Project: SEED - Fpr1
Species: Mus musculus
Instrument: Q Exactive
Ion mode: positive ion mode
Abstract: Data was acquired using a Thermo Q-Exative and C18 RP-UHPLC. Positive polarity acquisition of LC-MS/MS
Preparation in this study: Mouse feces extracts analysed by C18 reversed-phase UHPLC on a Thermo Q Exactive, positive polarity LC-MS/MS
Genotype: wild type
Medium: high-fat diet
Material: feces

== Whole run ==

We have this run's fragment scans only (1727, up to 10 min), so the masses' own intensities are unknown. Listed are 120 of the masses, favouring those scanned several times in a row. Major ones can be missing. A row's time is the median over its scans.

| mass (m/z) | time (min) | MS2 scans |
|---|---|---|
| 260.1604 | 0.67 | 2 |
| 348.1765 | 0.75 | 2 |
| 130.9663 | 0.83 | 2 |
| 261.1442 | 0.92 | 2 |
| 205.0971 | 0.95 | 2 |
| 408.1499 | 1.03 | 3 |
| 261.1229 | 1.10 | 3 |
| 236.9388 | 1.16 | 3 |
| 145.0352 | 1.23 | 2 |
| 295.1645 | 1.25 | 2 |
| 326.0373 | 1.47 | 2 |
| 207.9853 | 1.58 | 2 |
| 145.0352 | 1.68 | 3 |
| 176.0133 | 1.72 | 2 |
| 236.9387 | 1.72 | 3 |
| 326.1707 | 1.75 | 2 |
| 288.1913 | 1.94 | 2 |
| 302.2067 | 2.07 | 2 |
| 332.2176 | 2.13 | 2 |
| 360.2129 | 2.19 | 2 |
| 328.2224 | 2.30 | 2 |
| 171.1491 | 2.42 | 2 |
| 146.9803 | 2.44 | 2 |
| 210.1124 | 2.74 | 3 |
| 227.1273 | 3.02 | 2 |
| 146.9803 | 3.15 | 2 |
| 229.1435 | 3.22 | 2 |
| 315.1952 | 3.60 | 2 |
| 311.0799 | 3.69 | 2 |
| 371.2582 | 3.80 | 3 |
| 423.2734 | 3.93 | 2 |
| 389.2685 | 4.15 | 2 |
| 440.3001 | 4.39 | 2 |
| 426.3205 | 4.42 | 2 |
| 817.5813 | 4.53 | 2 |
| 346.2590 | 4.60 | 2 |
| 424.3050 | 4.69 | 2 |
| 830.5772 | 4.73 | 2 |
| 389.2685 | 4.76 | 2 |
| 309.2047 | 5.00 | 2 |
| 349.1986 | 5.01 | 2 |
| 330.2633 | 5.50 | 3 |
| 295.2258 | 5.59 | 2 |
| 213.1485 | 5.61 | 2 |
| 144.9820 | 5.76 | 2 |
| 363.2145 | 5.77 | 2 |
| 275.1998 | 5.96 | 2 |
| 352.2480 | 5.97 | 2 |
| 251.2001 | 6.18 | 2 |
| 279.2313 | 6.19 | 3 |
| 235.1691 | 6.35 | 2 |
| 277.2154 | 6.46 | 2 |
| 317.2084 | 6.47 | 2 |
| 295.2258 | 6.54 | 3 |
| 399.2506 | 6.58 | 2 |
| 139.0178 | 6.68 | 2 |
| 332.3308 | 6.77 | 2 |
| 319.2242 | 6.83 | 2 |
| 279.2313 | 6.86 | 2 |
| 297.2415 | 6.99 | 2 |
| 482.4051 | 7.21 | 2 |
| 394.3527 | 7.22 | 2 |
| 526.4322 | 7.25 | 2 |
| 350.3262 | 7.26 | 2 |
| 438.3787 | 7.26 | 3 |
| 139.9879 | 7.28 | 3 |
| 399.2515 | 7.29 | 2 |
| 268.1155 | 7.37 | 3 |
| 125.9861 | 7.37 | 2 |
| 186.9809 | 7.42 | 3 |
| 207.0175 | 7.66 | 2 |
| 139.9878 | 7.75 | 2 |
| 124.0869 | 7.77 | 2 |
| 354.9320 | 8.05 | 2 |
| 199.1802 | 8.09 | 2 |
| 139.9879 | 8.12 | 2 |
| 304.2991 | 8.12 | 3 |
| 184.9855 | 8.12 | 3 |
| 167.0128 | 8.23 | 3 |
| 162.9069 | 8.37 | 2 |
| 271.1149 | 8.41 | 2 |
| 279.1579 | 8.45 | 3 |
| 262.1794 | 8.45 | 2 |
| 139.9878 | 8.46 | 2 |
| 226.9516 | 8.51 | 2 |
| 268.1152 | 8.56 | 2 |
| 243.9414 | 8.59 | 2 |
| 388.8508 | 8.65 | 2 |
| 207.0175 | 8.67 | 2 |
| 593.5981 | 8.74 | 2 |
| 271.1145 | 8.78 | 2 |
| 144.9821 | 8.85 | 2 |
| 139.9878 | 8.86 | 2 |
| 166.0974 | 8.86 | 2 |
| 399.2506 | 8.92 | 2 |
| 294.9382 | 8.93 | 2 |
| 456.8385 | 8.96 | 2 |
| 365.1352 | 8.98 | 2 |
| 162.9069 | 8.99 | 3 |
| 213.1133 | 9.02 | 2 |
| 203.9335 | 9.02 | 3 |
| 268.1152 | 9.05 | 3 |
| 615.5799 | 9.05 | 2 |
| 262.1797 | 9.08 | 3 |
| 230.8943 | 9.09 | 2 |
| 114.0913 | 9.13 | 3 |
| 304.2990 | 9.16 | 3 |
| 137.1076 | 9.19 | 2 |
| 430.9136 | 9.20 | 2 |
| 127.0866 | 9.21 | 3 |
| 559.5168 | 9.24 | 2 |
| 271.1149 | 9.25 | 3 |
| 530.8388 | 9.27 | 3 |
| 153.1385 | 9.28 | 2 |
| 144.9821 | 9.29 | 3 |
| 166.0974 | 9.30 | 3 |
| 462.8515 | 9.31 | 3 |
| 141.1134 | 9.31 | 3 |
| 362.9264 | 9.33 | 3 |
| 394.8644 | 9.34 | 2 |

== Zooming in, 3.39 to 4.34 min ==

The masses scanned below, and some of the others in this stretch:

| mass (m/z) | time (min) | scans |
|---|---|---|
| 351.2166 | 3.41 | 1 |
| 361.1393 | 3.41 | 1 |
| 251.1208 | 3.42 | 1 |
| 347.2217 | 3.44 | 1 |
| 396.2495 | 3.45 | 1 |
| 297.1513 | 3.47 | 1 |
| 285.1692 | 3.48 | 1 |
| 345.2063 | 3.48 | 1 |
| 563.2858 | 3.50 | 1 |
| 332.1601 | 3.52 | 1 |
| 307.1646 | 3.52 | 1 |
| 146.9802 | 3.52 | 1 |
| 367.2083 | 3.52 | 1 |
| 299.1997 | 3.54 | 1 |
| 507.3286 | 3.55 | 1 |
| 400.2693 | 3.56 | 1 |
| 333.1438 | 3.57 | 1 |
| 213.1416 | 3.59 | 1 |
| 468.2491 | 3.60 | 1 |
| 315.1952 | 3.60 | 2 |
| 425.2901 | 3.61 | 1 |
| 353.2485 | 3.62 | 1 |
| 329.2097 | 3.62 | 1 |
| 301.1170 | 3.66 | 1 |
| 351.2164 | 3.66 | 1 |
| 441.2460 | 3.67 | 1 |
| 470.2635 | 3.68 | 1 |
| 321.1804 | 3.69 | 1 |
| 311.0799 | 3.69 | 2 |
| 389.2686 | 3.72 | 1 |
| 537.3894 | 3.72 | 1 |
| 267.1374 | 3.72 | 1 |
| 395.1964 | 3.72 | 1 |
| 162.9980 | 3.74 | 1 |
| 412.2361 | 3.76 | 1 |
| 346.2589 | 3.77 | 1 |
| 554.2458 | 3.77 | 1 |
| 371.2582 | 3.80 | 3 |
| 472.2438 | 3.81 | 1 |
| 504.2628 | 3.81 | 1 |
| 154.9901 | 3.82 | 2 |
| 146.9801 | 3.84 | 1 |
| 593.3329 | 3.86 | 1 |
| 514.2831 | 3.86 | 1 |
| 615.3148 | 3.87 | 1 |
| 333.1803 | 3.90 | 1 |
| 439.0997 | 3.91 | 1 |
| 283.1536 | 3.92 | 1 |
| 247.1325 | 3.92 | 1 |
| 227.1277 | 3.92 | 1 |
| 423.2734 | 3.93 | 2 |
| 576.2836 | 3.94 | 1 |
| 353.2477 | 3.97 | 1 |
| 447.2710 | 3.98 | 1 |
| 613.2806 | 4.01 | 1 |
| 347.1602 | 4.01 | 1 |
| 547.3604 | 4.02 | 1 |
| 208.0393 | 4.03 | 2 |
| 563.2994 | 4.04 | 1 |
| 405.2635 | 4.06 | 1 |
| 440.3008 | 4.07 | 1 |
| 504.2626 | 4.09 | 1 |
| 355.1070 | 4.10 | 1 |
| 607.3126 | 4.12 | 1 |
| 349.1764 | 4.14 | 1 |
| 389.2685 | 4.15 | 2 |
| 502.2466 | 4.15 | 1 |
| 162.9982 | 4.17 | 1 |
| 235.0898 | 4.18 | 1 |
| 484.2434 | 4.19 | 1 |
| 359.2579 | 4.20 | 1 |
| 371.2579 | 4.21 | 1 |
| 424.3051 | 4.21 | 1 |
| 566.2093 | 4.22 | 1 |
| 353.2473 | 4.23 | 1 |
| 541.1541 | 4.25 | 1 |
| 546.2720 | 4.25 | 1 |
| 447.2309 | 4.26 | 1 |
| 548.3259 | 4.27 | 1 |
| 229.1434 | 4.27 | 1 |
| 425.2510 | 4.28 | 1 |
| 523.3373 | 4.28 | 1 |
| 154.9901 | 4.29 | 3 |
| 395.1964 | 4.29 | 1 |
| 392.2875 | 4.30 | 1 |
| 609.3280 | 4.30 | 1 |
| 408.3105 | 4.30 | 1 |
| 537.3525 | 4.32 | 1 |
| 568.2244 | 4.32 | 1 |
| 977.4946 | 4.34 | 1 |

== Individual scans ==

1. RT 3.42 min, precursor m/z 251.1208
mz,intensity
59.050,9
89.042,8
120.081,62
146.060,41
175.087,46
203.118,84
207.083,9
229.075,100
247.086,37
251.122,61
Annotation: Best ion formula, uncertain: C13H19N2OS+. Estimated probability 0.59.
Peak formulas, by exact mass: 251.122 = C13H19N2OS+ (precursor); 207.083 = C12H15OS+ (loss of CH4N2); 203.118 = C12H15N2O+ (loss of CH4S); 175.087 = C10H11N2O+ (loss of C3H8S); 146.060 = C9H8NO+; 120.081 = C8H10N+; 89.042 = C4H9S+; 59.050 = C3H7O+

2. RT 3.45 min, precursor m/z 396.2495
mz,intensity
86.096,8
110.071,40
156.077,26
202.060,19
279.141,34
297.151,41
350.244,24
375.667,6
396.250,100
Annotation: C20H34N3O5+; most likely C20H33N3O5 as [M+H]+. No structure assigned.

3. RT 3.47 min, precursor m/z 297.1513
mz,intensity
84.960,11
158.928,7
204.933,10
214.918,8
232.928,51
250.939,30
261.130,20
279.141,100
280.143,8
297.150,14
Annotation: Precursor loses H2O to 279.141, 2 H2O to 261.130.

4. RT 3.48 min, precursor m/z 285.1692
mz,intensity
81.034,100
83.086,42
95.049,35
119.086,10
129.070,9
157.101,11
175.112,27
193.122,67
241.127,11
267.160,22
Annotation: Composition C15H25O5+; not identified further. A better scan would help confirm this. Estimated probability 0.95.
Peak formulas, by exact mass: 267.160 = C15H23O4+ (loss of H2O); 193.122 = C12H17O2+ (loss of C3H8O3); 175.112 = C12H15O+; 157.101 = C12H13+; 129.070 = C10H9+; 119.086 = C9H11+; 95.049 = C6H7O+; 83.086 = C6H11+; 81.034 = C5H5O+
Candidates for C15H24O5 [M+H]+, with the chance of each: 9% O=C(CCCCCCCc1ccco1)OCC(O)CO (in silico); 8% CCC=CCC1C(=O)CCC1CC(=O)OCC(O)CO; 83% none of these

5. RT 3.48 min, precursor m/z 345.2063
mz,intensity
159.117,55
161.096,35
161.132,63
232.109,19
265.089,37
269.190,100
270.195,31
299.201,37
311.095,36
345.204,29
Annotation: Best ion formula, uncertain: C21H29O4+. Another ion of the same compound would help confirm this. Estimated probability 0.51.
Peak formulas, by exact mass: 345.204 = C21H29O4+ (precursor); 299.201 = C20H27O2+ (loss of CH2O2); 269.190 = C19H25O+ (loss of C2H4O3); 232.109 = C14H16O3+•; 161.132 = C12H17+; 161.096 = C11H13O+; 159.117 = C12H15+

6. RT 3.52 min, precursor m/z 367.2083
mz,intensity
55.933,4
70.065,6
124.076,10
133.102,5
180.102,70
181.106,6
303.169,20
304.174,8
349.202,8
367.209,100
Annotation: Best ion formula, uncertain: C18H32NaO6+. A better scan would help confirm this.

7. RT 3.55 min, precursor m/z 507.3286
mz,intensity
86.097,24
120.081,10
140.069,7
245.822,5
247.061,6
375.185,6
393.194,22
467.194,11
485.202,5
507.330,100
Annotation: By mass alone: 120.081 C8H10N+, 86.097 C5H12N+. Possible markers: 120.081 (phenylalanine immonium), 86.097 (leucine or isoleucine immonium).

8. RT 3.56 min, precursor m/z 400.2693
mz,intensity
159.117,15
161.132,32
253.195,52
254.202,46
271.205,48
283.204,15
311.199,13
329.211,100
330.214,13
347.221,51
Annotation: [M+NH4]+ of C21H34O6; a weak lead is CC12CCC(O)CC1CCC1C2C(O)CC2(C)C1CCC2(O)C(O)C(=O)O or something close to it. Estimated probability 0.52.
Peak formulas, by exact mass: 347.221 = C21H31O4+ (loss of 2 H2O + NH3); 329.211 = C21H29O3+; 311.199 = C21H27O2+; 283.204 = C20H27O+; 271.205 = C19H27O+; 254.202 = C19H26+•; 253.195 = C19H25+; 161.132 = C12H17+; 159.117 = C12H15+
Candidates for C21H34O6 [M+NH4]+, with the chance of each: 37% CC12CCC(O)CC1CCC1C2C(O)CC2(C)C1CCC2(O)C(O)C(=O)O; 63% none of these

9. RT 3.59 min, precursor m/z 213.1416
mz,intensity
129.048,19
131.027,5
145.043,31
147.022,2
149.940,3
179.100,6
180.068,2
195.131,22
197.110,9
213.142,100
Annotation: Precursor loses H2O to 195.131.

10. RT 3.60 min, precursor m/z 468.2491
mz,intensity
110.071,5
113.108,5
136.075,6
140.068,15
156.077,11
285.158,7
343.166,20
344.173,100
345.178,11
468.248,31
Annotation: Best ion formula, uncertain: C26H34N3O5+. May be an in-source fragment. Estimated probability 0.86.
Peak formulas, by exact mass: 468.248 = C26H34N3O5+ (precursor); 344.173 = C19H24N2O4+•; 343.166 = C19H23N2O4+; 156.077 = C6H10N3O2+; 136.075 = C8H10NO+; 113.108 = C6H13N2+; 110.071 = C5H8N3+

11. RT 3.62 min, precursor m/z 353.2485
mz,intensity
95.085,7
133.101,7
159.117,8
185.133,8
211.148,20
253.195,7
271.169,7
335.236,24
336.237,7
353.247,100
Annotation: Best ion formula, uncertain: C24H33O2+. Estimated probability 0.54.
Peak formulas, by exact mass: 353.247 = C24H33O2+ (precursor); 335.236 = C24H31O+ (loss of H2O); 271.169 = C18H23O2+ (loss of C6H10); 253.195 = C19H25+; 211.148 = C16H19+; 185.133 = C14H17+; 159.117 = C12H15+; 133.101 = C10H13+; 95.085 = C7H11+

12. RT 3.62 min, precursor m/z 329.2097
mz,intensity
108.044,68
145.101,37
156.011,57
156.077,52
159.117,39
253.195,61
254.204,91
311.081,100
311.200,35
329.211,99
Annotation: Best ion formula, uncertain: C21H29O3+. Estimated probability 0.71.
Peak formulas, by exact mass: 329.211 = C21H29O3+ (precursor); 311.200 = C21H27O2+ (loss of H2O); 254.204 = C19H26+•; 253.195 = C19H25+ (loss of C2H4O3); 159.117 = C12H15+; 145.101 = C11H13+

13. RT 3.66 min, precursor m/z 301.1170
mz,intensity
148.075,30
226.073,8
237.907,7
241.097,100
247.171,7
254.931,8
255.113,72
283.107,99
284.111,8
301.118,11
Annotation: C16H17N2O4+; most likely C16H16N2O4 as [M+H]+. No structure assigned. Estimated probability 0.87.
Peak formulas, by exact mass: 301.118 = C16H17N2O4+ (precursor); 283.107 = C16H15N2O3+ (loss of H2O); 255.113 = C15H15N2O2+ (loss of CH2O2); 241.097 = C14H13N2O2+ (loss of C2H4O2); 148.075 = C9H10NO+
Candidates for C16H16N2O4 [M+H]+, with the chance of each: 15% C=CC1=C(C)C(=CC2=NC(=O)C(CCC(=O)O)=C2C)NC1=O; 85% none of these

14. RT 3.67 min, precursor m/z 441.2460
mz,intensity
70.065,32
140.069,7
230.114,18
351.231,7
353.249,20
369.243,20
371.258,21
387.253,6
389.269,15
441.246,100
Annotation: By mass alone: 70.065 C4H8N+. Possible markers: 70.065 (proline immonium).

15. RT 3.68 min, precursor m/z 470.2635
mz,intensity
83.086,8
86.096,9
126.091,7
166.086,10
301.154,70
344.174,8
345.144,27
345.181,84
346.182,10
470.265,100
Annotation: Best ion formula, uncertain: C26H36N3O5+. May be an in-source fragment. Estimated probability 0.66.
Peak formulas, by exact mass: 470.265 = C26H36N3O5+ (precursor); 345.181 = C19H25N2O4+; 345.144 = C18H21N2O5+; 301.154 = C17H21N2O3+; 166.086 = C9H12NO2+; 126.091 = C7H12NO+; 86.096 = C5H12N+; 83.086 = C6H11+

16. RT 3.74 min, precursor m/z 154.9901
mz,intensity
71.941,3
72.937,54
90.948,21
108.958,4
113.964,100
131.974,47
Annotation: Reads as inorganic or metal-containing ion. Estimated probability 0.80.

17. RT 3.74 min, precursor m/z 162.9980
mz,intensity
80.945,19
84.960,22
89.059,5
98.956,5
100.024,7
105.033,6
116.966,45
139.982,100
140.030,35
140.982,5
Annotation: Reads as inorganic or metal-containing ion. Estimated probability 0.80.

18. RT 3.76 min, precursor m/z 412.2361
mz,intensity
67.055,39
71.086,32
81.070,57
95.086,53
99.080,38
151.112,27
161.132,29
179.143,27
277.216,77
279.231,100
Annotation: C18H38NO7S+; most likely C18H34O7S as [M+NH4]+. No structure assigned. Estimated probability 0.84.
Peak formulas, by exact mass: 179.143 = C12H19O+; 161.132 = C12H17+; 151.112 = C10H15O+; 99.080 = C6H11O+; 95.086 = C7H11+; 81.070 = C6H9+; 71.086 = C5H11+; 67.055 = C5H7+

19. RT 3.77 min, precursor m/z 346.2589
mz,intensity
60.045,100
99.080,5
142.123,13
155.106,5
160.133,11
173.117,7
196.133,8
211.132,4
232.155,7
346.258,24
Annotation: Composition C18H36NO5+; not identified further. A better scan would help confirm this. Estimated probability 0.94.
Peak formulas, by exact mass: 346.258 = C18H36NO5+ (precursor); 232.155 = C11H22NO4+; 173.117 = C9H17O3+; 160.133 = C8H18NO2+; 155.106 = C9H15O2+; 99.080 = C6H11O+

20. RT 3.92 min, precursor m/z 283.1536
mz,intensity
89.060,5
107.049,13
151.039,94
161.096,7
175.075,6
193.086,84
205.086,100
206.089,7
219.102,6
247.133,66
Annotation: C15H23O5+; most likely C15H22O5 as [M+H]+. No structure assigned. Estimated probability 0.86.
Peak formulas, by exact mass: 247.133 = C15H19O3+ (loss of 2 H2O); 219.102 = C13H15O3+; 205.086 = C12H13O3+; 193.086 = C11H13O3+ (loss of C4H10O2); 161.096 = C11H13O+; 151.039 = C8H7O3+; 107.049 = C7H7O+; 89.060 = C4H9O2+

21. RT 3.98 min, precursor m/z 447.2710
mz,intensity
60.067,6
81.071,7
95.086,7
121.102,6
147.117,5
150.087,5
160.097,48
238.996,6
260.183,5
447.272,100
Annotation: Best ion formula, uncertain: C24H40NaO6+. A better scan would help confirm this.

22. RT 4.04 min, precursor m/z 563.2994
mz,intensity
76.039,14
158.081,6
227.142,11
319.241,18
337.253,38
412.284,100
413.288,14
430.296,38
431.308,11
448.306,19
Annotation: Composition C26H47N2O9S+; not identified further.

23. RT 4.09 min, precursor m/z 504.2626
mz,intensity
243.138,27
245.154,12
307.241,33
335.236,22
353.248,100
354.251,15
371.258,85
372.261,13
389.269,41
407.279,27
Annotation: C24H42NO8S+; most likely C24H38O8S as [M+NH4]+. No structure assigned.

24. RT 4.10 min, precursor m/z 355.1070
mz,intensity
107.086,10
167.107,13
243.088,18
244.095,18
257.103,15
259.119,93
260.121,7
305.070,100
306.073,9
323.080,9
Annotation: C14H19N4O5S+; most likely C14H18N4O5S as [M+H]+. No structure assigned. Estimated probability 0.84.
Peak formulas, by exact mass: 323.080 = C13H15N4O4S+ (loss of CH4O); 305.070 = C13H13N4O3S+; 259.119 = C13H15N4O2+ (loss of CH4O3S); 257.103 = C13H13N4O2+; 244.095 = C12H12N4O2+•; 243.088 = C12H11N4O2+; 167.107 = C10H15O2+; 107.086 = C8H11+

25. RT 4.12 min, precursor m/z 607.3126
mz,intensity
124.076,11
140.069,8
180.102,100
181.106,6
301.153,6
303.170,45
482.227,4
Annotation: Best ion formula, uncertain: C33H43N4O7+. Estimated probability 0.82. Class: Tetrapyrroles and derivatives.
Peak formulas, by exact mass: 482.227 = C26H32N3O6+; 303.170 = C17H23N2O3+; 180.102 = C10H14NO2+; 124.076 = C7H10NO+

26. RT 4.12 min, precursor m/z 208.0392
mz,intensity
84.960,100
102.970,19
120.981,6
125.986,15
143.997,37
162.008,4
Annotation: Reads as calcium adduct ion (CaC7H10N3O2+). Estimated probability 0.80.

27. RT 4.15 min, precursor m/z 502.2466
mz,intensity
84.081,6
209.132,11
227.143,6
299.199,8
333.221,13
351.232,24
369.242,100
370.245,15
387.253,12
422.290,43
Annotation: Composition C24H40NO8S+; not identified further.

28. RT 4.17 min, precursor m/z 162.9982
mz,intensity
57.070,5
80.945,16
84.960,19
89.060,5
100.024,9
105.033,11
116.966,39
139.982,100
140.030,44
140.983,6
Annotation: Reads as inorganic or metal-containing ion. Estimated probability 0.80.

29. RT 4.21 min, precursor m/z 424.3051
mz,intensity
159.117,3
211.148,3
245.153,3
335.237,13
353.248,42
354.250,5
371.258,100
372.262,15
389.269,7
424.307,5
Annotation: Likely 3-Dehydrocholic acid, CC(CCC(=O)O)C1CCC2C3C(O)CC4CC(=O)CCC4(C)C3CC(O)C12C or a close isomer (C24H38O5, [M+NH4]+). Estimated probability 0.88. Class: Steroids and steroid derivatives.
Peak formulas, by exact mass: 424.307 = C24H42NO5+ (precursor); 389.269 = C24H37O4+ (loss of H2O + NH3); 371.258 = C24H35O3+ (loss of 2 H2O + NH3); 353.248 = C24H33O2+; 335.237 = C24H31O+
Candidates for C24H38O5 [M+NH4]+, with the chance of each: 39% 3-Dehydrocholic acid, CC(CCC(=O)O)C1CCC2C3C(O)CC4CC(=O)CCC4(C)C3CC(O)C12C; 61% none of these

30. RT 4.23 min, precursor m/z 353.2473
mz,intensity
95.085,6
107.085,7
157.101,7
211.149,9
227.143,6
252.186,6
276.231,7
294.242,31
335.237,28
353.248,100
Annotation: Best ion formula, uncertain: C24H33O2+. A better scan would help confirm this. Estimated probability 0.82.
Peak formulas, by exact mass: 353.248 = C24H33O2+ (precursor); 335.237 = C24H31O+ (loss of H2O); 252.186 = C19H24+•; 227.143 = C16H19O+; 211.149 = C16H19+; 157.101 = C12H13+; 107.085 = C8H11+; 95.085 = C7H11+

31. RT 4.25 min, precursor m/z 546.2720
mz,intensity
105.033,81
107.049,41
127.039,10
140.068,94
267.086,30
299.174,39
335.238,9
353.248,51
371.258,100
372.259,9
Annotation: C26H44NO9S+; most likely C26H40O9S as [M+NH4]+. No structure assigned. Estimated probability 0.72. Class: Steroids and steroid derivatives. A better scan would help confirm this.
Peak formulas, by exact mass: 371.258 = C24H35O3+; 353.248 = C24H33O2+; 335.238 = C24H31O+; 267.086 = C13H15O6+; 127.039 = C6H7O3+; 107.049 = C7H7O+; 105.033 = C7H5O+
Candidates for C26H40O9S [M+NH4]+, with the chance of each: 17% CC(=O)OC1CC2C(C(OS(=O)(=O)O)CC3CC(=O)CCC32C)C2CCC(C(C)CCC(=O)O)C12C; 14% CC(=O)OC1CC2CC(=O)CCC2(C)C2CC(OS(=O)(=O)O)C3(C)C(C(C)CCC(=O)O)CCC3C12; 69% none of these

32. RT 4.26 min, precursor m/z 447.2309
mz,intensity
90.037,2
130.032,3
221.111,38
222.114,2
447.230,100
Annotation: Tentative formulas, best first: C24H35N2O4S+, score 0.75. The first would be C24H34N2O4S as [M+H]+. Under C24H35N2O4S+: fragment formulas: 221.111 C12H17N2S+, 130.032 C5H8NOS+, 90.037 C3H8NS+.

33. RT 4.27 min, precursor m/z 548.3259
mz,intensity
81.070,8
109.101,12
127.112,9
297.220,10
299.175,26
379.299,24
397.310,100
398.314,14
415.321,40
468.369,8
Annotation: Best ion formula, uncertain: C27H50NO8S+.

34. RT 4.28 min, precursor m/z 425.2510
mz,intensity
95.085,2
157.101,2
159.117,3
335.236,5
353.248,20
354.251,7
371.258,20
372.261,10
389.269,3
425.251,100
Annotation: Composition C21H38NaO7+; not identified further. Another ion of the same compound would help confirm this.

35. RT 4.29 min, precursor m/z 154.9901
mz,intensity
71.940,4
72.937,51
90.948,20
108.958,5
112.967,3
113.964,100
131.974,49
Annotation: Reads as inorganic or metal-containing ion. Estimated probability 0.80.

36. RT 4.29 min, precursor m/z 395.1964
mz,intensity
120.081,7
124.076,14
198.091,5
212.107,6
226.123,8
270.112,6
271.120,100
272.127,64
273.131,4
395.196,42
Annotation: Best ion formula, uncertain: C23H27N2O4+. A better scan would help confirm this. Estimated probability 0.79.
Peak formulas, by exact mass: 395.196 = C23H27N2O4+ (precursor); 272.127 = C16H18NO3+; 271.120 = C16H17NO3+•; 270.112 = C16H16NO3+; 226.123 = C15H16NO+; 212.107 = C14H14NO+; 198.091 = C13H12NO+; 124.076 = C7H10NO+; 120.081 = C8H10N+

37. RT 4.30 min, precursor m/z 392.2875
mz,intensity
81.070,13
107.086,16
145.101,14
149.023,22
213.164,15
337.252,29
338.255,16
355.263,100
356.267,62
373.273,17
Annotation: Likely 12-Ketolithocholic acid, CC(CCC(=O)O)C1CCC2C3CCC4CC(O)CCC4(C)C3CC(=O)C12C or a close isomer (C24H38O4, [M+H]+). Estimated probability 0.78. Class: Steroids and steroid derivatives. What was isolated is the M+1 isotope of that ion.

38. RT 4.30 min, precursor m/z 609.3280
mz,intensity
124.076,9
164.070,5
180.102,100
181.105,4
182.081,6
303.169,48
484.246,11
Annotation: C33H45N4O7+; most likely C33H44N4O7 as [M+H]+. No structure assigned. Estimated probability 0.87. Class: Tetrapyrroles and derivatives.
Peak formulas, by exact mass: 303.169 = C17H23N2O3+; 182.081 = C9H12NO3+; 180.102 = C10H14NO2+; 164.070 = C9H10NO2+; 124.076 = C7H10NO+

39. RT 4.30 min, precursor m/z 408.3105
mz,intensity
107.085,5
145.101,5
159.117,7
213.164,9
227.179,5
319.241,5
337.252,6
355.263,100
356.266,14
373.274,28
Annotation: [M+NH4]+ of C24H38O4; a weak lead is 7alpha-hydroxy-3-oxo-5beta-cholan-24-oate, CC(CCC(=O)O)C1CCC2C3C(O)CC4CC(=O)CCC4(C)C3CCC12C or something close to it. Estimated probability 0.69. Class: Steroids and steroid derivatives.
Peak formulas, by exact mass: 373.274 = C24H37O3+ (loss of H2O + NH3); 355.263 = C24H35O2+ (loss of 2 H2O + NH3); 337.252 = C24H33O+; 319.241 = C24H31+; 213.164 = C16H21+; 159.117 = C12H15+; 145.101 = C11H13+; 107.085 = C8H11+

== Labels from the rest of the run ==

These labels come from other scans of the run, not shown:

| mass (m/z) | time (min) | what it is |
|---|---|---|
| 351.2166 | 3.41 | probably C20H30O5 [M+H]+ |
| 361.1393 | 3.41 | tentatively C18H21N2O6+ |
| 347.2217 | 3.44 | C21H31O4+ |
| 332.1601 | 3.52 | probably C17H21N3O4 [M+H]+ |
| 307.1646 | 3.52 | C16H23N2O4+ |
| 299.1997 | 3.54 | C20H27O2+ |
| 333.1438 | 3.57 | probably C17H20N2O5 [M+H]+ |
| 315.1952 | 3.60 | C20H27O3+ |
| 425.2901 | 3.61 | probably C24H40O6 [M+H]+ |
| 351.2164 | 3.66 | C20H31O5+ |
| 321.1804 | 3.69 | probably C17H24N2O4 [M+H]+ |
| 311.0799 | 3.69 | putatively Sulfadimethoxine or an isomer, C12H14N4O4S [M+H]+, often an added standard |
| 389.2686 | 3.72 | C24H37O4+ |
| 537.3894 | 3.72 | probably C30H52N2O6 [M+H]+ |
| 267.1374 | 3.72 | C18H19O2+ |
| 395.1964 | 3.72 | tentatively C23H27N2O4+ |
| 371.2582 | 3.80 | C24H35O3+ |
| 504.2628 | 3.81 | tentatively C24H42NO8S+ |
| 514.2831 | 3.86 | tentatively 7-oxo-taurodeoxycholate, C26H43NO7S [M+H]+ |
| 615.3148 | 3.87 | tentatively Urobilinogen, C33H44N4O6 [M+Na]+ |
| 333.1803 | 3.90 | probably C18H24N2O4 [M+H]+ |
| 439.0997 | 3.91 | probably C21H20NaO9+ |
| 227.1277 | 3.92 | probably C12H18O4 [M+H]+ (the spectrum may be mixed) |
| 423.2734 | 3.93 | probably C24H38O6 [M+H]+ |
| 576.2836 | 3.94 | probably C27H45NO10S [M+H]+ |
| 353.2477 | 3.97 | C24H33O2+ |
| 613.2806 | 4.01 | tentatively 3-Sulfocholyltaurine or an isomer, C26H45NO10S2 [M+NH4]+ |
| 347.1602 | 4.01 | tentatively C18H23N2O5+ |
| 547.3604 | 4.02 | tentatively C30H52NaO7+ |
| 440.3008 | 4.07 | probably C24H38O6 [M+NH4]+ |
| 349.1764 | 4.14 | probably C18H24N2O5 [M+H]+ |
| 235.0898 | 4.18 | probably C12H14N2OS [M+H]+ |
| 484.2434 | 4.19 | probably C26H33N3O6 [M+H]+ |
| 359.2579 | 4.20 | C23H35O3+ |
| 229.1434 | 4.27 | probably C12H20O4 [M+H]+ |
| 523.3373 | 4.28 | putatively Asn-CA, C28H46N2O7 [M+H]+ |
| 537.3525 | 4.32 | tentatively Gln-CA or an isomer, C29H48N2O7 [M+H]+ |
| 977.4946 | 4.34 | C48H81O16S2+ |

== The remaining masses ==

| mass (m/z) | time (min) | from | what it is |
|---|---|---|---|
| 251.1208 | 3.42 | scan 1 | tentatively C13H19N2OS+ |
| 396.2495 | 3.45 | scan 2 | probably C20H33N3O5 [M+H]+ |
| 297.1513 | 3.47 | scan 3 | unknown |
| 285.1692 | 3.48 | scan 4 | probably C15H25O5+ |
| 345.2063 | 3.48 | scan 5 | tentatively C21H29O4+ |
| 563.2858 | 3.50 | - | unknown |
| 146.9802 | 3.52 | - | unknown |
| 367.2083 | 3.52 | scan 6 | tentatively C18H32NaO6+ |
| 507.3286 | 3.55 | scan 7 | unknown |
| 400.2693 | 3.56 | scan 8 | tentatively CC12CCC(O)CC1CCC1C2C(O)CC2(C)C1CCC2(O)C(O)C(=O)O or an isomer, C21H34O6 [M+NH4]+ |
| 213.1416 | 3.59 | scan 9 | unknown |
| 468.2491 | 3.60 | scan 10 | tentatively C26H34N3O5+ |
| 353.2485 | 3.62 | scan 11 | tentatively C24H33O2+ |
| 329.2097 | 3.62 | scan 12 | tentatively C21H29O3+ |
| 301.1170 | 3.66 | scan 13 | probably C16H16N2O4 [M+H]+ |
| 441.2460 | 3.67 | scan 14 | unknown |
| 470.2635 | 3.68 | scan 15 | tentatively C26H36N3O5+ |
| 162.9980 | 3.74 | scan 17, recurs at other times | probably an inorganic or metal-containing ion (perhaps background, or a peak's tail) |
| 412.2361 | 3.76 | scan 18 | probably C18H34O7S [M+NH4]+ |
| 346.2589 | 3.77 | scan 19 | probably C18H36NO5+ |
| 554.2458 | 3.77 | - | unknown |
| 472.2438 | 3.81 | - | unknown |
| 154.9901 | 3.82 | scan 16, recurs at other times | probably an inorganic or metal-containing ion (perhaps background, or a peak's tail) |
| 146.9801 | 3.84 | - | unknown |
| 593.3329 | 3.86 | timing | probably [M+H]+ of the molecule that gives 615.3148 (tentatively Urobilinogen) |
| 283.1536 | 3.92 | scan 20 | probably C15H22O5 [M+H]+ |
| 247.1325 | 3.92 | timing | probably [M+H-2H2O]+ of the molecule that gives 283.1536 (C15H22O5) |
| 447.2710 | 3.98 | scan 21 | tentatively C24H40NaO6+ |
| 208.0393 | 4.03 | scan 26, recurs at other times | probably a calcium adduct ion (perhaps background, or a peak's tail) |
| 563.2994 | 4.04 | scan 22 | probably C26H47N2O9S+ |
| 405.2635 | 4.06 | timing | probably [M+H-H2O]+ of the molecule that gives 440.3008 (C24H38O6) |
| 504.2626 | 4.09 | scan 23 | probably C24H38O8S [M+NH4]+ |
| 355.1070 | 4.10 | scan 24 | probably C14H18N4O5S [M+H]+ |
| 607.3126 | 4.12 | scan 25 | tentatively C33H43N4O7+ |
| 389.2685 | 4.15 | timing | probably [M+H-H2O]+ of the molecule that gives 424.3051 (likely 3-Dehydrocholic acid or an isomer) |
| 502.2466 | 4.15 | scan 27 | probably C24H40NO8S+ |
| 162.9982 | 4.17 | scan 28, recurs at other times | probably an inorganic or metal-containing ion (perhaps background, or a peak's tail) |
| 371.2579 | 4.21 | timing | probably [M+H-2H2O]+ of the molecule that gives 424.3051 (likely 3-Dehydrocholic acid or an isomer) |
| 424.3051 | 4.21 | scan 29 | likely 3-Dehydrocholic acid or an isomer, C24H38O5 [M+NH4]+ |
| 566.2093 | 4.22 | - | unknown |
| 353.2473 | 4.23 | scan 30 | tentatively C24H33O2+ |
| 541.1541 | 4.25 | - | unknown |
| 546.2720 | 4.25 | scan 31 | probably C26H40O9S [M+NH4]+ |
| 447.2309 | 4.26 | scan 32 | unknown |
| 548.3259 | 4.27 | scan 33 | tentatively C27H50NO8S+ |
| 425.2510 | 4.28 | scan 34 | probably C21H38NaO7+ |
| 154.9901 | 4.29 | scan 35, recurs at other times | probably an inorganic or metal-containing ion (perhaps background, or a peak's tail) |
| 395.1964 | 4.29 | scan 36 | tentatively C23H27N2O4+ |
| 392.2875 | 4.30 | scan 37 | perhaps an isotope peak of C24H39O4+ |
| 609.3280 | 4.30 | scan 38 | probably C33H44N4O7 [M+H]+ |
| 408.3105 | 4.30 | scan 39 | tentatively 7alpha-hydroxy-3-oxo-5beta-cholan-24-oate or an isomer, C24H38O4 [M+NH4]+ |
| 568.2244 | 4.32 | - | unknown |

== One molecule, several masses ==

- At 3.87 min, 2 masses probably come from one molecule, tentatively Urobilinogen (C33H44N4O6): 615.3148 [M+Na]+ and 593.3329 [M+H]+.
- At 3.92 min, 2 masses probably come from one molecule, C15H22O5: 283.1536 [M+H]+ and 247.1325 [M+H-2H2O]+.
- At 4.07 min, 2 masses probably come from one molecule, C24H38O6: 440.3008 [M+NH4]+ and 405.2635 [M+H-H2O]+.
- At 4.21 min, 3 masses probably come from one molecule, likely 3-Dehydrocholic acid or an isomer (C24H38O5): 424.3051 [M+NH4]+, 389.2685 [M+H-H2O]+ and 371.2579 [M+H-2H2O]+.